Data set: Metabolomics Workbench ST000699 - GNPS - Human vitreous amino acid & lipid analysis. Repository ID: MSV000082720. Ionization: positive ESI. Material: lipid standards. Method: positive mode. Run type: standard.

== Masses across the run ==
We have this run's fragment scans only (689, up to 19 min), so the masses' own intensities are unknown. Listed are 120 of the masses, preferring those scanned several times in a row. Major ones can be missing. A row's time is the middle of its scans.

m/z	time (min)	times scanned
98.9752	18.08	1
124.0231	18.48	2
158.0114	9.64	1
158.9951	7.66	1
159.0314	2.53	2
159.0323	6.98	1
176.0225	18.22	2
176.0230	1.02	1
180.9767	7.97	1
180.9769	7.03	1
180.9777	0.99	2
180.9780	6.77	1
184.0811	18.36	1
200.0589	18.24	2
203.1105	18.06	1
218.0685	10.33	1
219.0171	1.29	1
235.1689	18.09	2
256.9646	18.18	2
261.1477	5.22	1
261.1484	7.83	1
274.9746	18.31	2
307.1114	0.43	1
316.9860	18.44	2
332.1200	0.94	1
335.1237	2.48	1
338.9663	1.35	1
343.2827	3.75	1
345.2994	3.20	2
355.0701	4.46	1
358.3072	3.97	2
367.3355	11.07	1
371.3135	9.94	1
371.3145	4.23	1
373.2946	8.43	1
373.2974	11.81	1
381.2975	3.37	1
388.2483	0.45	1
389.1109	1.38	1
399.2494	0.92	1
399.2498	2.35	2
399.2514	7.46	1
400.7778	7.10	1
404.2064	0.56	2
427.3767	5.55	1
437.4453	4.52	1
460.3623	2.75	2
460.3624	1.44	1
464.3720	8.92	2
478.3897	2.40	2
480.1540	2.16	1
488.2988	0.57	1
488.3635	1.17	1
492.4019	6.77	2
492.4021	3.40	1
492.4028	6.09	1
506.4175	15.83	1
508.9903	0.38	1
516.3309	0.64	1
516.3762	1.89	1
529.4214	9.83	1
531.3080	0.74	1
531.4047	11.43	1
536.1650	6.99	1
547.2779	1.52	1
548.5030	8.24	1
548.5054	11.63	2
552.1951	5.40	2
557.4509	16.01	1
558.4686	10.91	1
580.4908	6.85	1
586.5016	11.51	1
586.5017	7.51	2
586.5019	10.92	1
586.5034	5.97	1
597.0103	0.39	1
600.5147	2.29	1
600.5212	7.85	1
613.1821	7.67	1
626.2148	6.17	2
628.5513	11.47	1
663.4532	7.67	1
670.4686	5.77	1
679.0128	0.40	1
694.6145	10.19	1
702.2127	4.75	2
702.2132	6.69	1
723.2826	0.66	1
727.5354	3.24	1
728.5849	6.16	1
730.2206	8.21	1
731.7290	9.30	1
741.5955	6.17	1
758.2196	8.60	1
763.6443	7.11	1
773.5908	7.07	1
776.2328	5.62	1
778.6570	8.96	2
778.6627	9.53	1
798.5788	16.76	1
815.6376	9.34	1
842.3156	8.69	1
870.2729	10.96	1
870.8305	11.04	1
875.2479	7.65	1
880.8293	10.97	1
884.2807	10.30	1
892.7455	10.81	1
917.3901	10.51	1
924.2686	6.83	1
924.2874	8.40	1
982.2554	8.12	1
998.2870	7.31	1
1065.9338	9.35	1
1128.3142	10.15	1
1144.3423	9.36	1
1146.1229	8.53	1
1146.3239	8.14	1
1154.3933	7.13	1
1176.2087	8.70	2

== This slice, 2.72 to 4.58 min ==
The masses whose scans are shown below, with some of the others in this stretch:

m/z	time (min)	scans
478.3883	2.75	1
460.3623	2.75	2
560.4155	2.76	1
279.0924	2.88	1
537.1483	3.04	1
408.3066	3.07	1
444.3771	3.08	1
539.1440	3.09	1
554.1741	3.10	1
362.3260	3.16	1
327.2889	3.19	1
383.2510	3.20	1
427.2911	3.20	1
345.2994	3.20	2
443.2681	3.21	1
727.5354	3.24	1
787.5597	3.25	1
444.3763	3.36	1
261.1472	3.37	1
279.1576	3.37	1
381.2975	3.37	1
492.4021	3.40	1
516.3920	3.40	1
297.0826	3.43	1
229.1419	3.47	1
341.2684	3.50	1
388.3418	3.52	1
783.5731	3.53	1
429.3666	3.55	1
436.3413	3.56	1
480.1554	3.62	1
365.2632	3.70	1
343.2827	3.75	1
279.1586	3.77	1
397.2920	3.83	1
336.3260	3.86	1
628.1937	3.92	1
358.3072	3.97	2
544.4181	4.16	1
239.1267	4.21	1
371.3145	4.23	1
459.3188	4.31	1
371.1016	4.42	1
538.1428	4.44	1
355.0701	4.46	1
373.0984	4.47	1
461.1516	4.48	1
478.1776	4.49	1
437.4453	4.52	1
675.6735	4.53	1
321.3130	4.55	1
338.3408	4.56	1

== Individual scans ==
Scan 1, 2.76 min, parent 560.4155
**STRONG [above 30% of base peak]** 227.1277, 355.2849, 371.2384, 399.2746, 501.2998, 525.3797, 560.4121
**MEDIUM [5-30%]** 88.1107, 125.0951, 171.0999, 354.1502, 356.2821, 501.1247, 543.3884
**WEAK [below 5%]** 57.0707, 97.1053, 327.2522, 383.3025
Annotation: Tentative composition C30H58NO8+.
Assigned peaks:
  m/z 57.0707 C4H9+
  m/z 227.1277 C12H19O4+
  m/z 327.2522 C19H35O4+
  m/z 355.2849 C21H39O4+
  m/z 399.2746 C22H39O6+
  m/z 525.3797 C30H53O7+
  m/z 543.3884 C30H55O8+
  m/z 560.4121 C30H58NO8+ precursor

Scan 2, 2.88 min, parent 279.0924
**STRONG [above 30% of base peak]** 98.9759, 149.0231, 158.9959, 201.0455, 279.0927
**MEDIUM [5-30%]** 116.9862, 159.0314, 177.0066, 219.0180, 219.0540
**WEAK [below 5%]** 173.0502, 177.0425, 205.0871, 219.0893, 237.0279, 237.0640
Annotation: Ion formula C18H16OP+; adduct and structure open. Much of the strong signal is not assigned to this ion.

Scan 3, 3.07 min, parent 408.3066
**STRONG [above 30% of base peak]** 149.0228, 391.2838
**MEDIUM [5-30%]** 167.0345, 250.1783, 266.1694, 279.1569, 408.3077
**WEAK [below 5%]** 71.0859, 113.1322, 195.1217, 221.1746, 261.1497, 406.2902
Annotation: Ion C24H42NO4+, likely [M+NH4]+ of C24H38O4; structure open. Estimated probability 0.87. Likely class: Benzene and substituted derivatives.
Assigned peaks:
  m/z 149.0228 C8H5O3+
  m/z 167.0345 C8H7O4+
  m/z 221.1746 C11H25O4+
  m/z 391.2838 C24H39O4+

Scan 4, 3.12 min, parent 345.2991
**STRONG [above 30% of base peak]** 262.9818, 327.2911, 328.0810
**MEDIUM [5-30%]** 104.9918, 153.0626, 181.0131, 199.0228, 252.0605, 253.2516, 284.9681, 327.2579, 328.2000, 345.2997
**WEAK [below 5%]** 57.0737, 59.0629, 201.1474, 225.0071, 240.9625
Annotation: Tentative composition C20H41O4+. Much of the strong signal is not assigned to this ion.

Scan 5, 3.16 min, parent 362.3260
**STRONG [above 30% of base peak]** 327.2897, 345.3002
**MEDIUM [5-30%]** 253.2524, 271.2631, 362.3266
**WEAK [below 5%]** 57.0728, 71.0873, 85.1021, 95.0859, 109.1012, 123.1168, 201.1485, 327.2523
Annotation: Probably MG 17:0, C20H40O4, as [M+NH4]+. Estimated probability 0.83.
Assigned peaks:
  m/z 253.2524 C17H33O+
  m/z 271.2631 C17H35O2+
  m/z 327.2897 C20H39O3+
  m/z 345.3002 C20H41O4+
  m/z 362.3266 C20H44NO4+ precursor

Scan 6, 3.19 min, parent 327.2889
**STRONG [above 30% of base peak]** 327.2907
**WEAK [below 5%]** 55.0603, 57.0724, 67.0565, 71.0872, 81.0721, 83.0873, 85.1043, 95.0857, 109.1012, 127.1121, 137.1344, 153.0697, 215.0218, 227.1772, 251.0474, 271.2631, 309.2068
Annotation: A weak lead: MG 17:0, C20H40O4, [M+H-H2O]+.

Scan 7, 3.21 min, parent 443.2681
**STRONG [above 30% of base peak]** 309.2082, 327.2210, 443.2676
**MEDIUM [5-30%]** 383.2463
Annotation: Losses from the precursor: C2H4O2 to 383.2463. Candidate ion formulas, none certain: C29H35N2O2+ 0.36; C21H39N4O4S+ 0.09. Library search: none.

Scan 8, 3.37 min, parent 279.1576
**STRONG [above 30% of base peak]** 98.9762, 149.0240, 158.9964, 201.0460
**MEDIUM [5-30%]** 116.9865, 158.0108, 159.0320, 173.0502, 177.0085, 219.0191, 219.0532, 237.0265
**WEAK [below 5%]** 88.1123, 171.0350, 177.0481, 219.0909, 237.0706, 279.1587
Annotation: Reads as calcium adduct ion (CaC10H27N2O4+). Estimated probability 0.73.

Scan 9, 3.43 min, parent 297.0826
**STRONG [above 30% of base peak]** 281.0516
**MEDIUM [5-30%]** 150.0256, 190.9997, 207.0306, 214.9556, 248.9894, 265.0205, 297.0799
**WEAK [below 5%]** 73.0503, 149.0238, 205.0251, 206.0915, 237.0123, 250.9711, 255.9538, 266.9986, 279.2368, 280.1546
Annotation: Reads as siloxane background ion. Estimated probability 0.95.

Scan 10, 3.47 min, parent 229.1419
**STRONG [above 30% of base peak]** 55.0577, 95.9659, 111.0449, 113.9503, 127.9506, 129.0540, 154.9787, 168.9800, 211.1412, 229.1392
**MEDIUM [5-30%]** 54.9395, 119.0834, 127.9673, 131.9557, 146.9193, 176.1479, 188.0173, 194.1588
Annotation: No formula scored well. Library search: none.

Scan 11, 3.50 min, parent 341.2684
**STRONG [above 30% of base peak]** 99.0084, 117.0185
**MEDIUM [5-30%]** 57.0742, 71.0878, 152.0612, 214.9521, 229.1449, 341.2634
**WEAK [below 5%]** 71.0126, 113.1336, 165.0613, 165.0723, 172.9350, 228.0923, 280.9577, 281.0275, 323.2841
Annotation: [M+H]+ of C20H36O4, probably Bis(2-ethylhexyl), CCCCC(CC)COC(=O)C=CC(=O)OCC(CC)CCCC. Estimated probability 0.79. Likely class: Fatty Acyls.
Possible structures for C20H36O4 [M+H]+ (probability):
  0.79 Bis(2-ethylhexyl), CCCCC(CC)COC(=O)C=CC(=O)OCC(CC)CCCC
  0.21 something else
Assigned peaks:
  m/z 99.0084 C4H3O3+
  m/z 117.0185 C4H5O4+
  m/z 229.1449 C12H21O4+ (*OC(=O)C=CC(=O)OCC(CC)CCCC)

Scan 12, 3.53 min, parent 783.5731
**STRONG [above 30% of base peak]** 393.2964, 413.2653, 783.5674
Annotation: Ion C46H80NaO8+, likely [M+Na]+ of C46H80O8; structure open. This scan alone may not settle the call. Estimated probability 0.78.
Assigned peaks:
  m/z 393.2964 C22H42NaO4+
  m/z 413.2653 C24H38NaO4+
  m/z 783.5674 C46H80NaO8+ precursor

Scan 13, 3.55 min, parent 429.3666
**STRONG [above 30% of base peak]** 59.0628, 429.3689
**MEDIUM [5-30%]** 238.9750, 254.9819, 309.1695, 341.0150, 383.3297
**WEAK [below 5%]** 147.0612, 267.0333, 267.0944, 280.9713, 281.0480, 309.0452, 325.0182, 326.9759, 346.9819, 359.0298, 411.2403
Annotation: Tentative composition C24H49N2O4+. This ion alone may not settle the call.

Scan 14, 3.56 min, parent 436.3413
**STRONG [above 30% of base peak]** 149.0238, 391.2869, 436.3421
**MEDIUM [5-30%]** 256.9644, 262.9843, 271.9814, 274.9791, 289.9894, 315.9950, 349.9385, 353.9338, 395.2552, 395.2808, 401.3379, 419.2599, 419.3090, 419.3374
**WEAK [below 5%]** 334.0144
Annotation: Tentative composition C26H46NO4+.

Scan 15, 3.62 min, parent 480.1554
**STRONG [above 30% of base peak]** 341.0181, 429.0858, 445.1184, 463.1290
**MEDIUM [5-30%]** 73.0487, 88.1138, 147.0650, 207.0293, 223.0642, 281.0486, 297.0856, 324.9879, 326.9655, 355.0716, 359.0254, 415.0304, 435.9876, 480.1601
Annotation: Losses from the precursor: NH3 to 463.1290, H2O + NH3 to 445.1184. Candidate ion formulas, none certain: C28H22N3O5+ 0.37. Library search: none.

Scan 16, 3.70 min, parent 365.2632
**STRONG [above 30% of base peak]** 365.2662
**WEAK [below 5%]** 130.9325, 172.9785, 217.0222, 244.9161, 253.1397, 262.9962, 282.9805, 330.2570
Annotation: Tentative composition C20H38NaO4+. This ion alone may not settle the call.

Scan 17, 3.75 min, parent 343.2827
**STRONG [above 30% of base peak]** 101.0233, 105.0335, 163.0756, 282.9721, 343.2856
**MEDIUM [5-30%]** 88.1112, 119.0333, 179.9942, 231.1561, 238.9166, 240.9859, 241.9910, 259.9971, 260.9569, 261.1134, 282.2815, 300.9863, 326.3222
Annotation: Ion formula C20H39O4+; adduct and structure open. This scan alone may not settle the call.

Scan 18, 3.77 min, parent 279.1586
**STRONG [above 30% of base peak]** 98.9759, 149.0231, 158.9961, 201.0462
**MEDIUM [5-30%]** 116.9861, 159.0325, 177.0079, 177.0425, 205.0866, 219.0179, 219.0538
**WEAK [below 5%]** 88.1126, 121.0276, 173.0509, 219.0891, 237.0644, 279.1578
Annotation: Reads as calcium adduct ion (CaC10H27N2O4+). Estimated probability 0.73.

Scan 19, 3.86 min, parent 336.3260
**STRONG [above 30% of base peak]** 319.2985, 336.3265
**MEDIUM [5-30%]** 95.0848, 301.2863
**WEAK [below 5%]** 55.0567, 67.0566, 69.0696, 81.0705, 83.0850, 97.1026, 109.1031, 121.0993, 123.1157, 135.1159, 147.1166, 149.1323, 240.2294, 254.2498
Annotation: Ion formula C22H42NO+; adduct and structure open. This scan alone may not settle the call. Estimated probability 0.98.
Assigned peaks:
  m/z 69.0696 C5H9+
  m/z 81.0705 C6H9+
  m/z 83.0850 C6H11+
  m/z 95.0848 C7H11+
  m/z 147.1166 C11H15+
  m/z 149.1323 C11H17+
  m/z 319.2985 C22H39O+
  m/z 336.3265 C22H42NO+ precursor

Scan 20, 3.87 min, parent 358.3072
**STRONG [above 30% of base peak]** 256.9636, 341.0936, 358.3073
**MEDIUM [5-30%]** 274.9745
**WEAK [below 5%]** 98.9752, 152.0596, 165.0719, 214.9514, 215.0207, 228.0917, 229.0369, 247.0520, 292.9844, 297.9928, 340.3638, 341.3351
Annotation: Tentative composition C22H41NNaO+. This ion alone may not settle the call.

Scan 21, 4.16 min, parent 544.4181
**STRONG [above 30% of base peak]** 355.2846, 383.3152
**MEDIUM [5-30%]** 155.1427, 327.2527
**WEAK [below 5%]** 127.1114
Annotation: Tentative composition C30H58NO7+.
Assigned peaks:
  m/z 155.1427 C10H19O+
  m/z 327.2527 C19H35O4+
  m/z 355.2846 C21H39O4+
  m/z 383.3152 C23H43O4+

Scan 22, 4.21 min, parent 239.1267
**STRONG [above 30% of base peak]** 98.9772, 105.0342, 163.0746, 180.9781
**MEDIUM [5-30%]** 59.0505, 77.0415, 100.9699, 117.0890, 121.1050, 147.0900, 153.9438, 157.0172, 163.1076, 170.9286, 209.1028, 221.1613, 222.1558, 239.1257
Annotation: Ion C13H19O4+, likely [M+H]+ of C13H18O4; structure open. Estimated probability 0.79. Likely class: Benzene and substituted derivatives.
Possible structures for C13H18O4 [M+H]+ (probability):
  0.19 1-(2-hydroxypropoxy)propan-2-yl benzoate, CC(O)COCC(C)OC(=O)c1ccccc1
  0.12 1-(1-hydroxypropan-2-yloxy)propan-2-yl benzoate, CC(CO)OCC(C)OC(=O)c1ccccc1
  0.03 2-(2-hydroxypropoxy)propyl benzoate, CC(O)COC(C)COC(=O)c1ccccc1
  0.66 something else
Assigned peaks:
  m/z 105.0342 C7H5O+
  m/z 163.0746 C10H11O2+
  m/z 239.1257 C13H19O4+ precursor

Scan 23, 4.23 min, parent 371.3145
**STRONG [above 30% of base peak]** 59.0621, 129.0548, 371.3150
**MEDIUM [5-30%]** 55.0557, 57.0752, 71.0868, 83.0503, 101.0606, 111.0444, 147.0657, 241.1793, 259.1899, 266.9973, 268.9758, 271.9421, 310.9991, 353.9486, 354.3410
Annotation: [M+H]+ of C22H42O4; best candidate, uncertain: Di(2-ethylhexyl) adipate, CCCCC(CC)COC(=O)CCCCC(=O)OCC(CC)CCCC. Estimated probability 0.64. Likely class: Fatty Acyls.
Possible structures for C22H42O4 [M+H]+ (probability):
  0.64 Di(2-ethylhexyl) adipate, CCCCC(CC)COC(=O)CCCCC(=O)OCC(CC)CCCC
  0.10 Dioctyl adipate, CCCCCCCCOC(=O)CCCCC(=O)OCCCCCCCC
  0.26 something else
Assigned peaks:
  m/z 101.0606 C5H9O2+
  m/z 111.0444 C6H7O2+
  m/z 129.0548 C6H9O3+
  m/z 147.0657 C6H11O4+
  m/z 241.1793 C14H25O3+
  m/z 259.1899 C14H27O4+
  m/z 371.3150 C22H43O4+ precursor

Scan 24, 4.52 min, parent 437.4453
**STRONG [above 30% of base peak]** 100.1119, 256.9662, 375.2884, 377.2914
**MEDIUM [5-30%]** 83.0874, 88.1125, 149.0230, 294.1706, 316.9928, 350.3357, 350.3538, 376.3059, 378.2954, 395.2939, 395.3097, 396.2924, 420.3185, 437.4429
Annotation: Ion C28H57N2O+, likely [M+H]+ of C28H56N2O; structure open.

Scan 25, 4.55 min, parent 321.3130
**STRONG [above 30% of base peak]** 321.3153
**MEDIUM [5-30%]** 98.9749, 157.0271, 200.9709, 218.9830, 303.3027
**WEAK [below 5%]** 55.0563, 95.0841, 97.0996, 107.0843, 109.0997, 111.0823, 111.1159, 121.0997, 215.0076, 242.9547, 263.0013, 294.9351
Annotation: Tentative composition C22H41O+. This scan alone may not settle the call.

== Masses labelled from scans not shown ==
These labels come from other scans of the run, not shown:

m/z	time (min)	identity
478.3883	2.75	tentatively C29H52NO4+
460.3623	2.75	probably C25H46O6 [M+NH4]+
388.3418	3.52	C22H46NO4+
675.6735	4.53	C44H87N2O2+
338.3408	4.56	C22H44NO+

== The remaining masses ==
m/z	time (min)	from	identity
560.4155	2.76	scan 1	tentatively C30H58NO8+
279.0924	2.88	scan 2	probably C18H16OP+ (the spectrum may be mixed)
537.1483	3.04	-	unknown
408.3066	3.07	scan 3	probably C24H38O4 [M+NH4]+
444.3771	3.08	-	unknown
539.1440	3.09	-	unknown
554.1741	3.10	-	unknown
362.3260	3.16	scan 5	likely MG 17:0, C20H40O4 [M+NH4]+
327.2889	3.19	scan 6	tentatively MG 17:0, C20H40O4 [M+H-H2O]+
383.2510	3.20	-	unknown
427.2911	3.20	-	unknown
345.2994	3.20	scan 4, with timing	probably [M+H]+ of the molecule that gives 362.3260 (likely MG 17:0)
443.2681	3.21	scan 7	unknown
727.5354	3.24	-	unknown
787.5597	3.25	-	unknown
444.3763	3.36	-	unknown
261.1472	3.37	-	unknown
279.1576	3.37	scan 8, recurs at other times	probably a calcium adduct ion (perhaps background, or a peak's tail)
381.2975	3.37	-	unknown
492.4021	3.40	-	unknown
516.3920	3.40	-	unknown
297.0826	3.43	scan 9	probably a siloxane background ion
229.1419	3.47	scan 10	unknown
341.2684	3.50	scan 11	likely Bis(2-ethylhexyl), C20H36O4 [M+H]+, usually a lab contaminant
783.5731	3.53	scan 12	probably C46H80O8 [M+Na]+
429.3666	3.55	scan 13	tentatively C24H49N2O4+
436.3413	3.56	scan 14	tentatively C26H46NO4+
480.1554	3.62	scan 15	unknown
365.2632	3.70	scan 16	tentatively C20H38NaO4+
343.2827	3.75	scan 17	probably C20H39O4+
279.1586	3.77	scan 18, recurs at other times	probably a calcium adduct ion (perhaps background, or a peak's tail)
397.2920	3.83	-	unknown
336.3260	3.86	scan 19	probably C22H42NO+
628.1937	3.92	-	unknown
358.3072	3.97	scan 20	tentatively C22H41NNaO+
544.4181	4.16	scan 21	tentatively C30H58NO7+
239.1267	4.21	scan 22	probably C13H18O4 [M+H]+
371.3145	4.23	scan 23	tentatively Di(2-ethylhexyl) adipate, C22H42O4 [M+H]+, usually a lab contaminant
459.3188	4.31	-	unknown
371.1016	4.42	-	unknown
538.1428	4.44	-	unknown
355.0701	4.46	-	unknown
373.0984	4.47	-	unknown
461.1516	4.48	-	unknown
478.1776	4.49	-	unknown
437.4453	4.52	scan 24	probably C28H56N2O [M+H]+
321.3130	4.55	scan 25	tentatively C22H41O+

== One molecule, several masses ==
- At 3.16 min, 2 masses probably come from one molecule, likely MG 17:0 (C20H40O4): 362.3260 [M+NH4]+ and 345.2994 [M+H]+.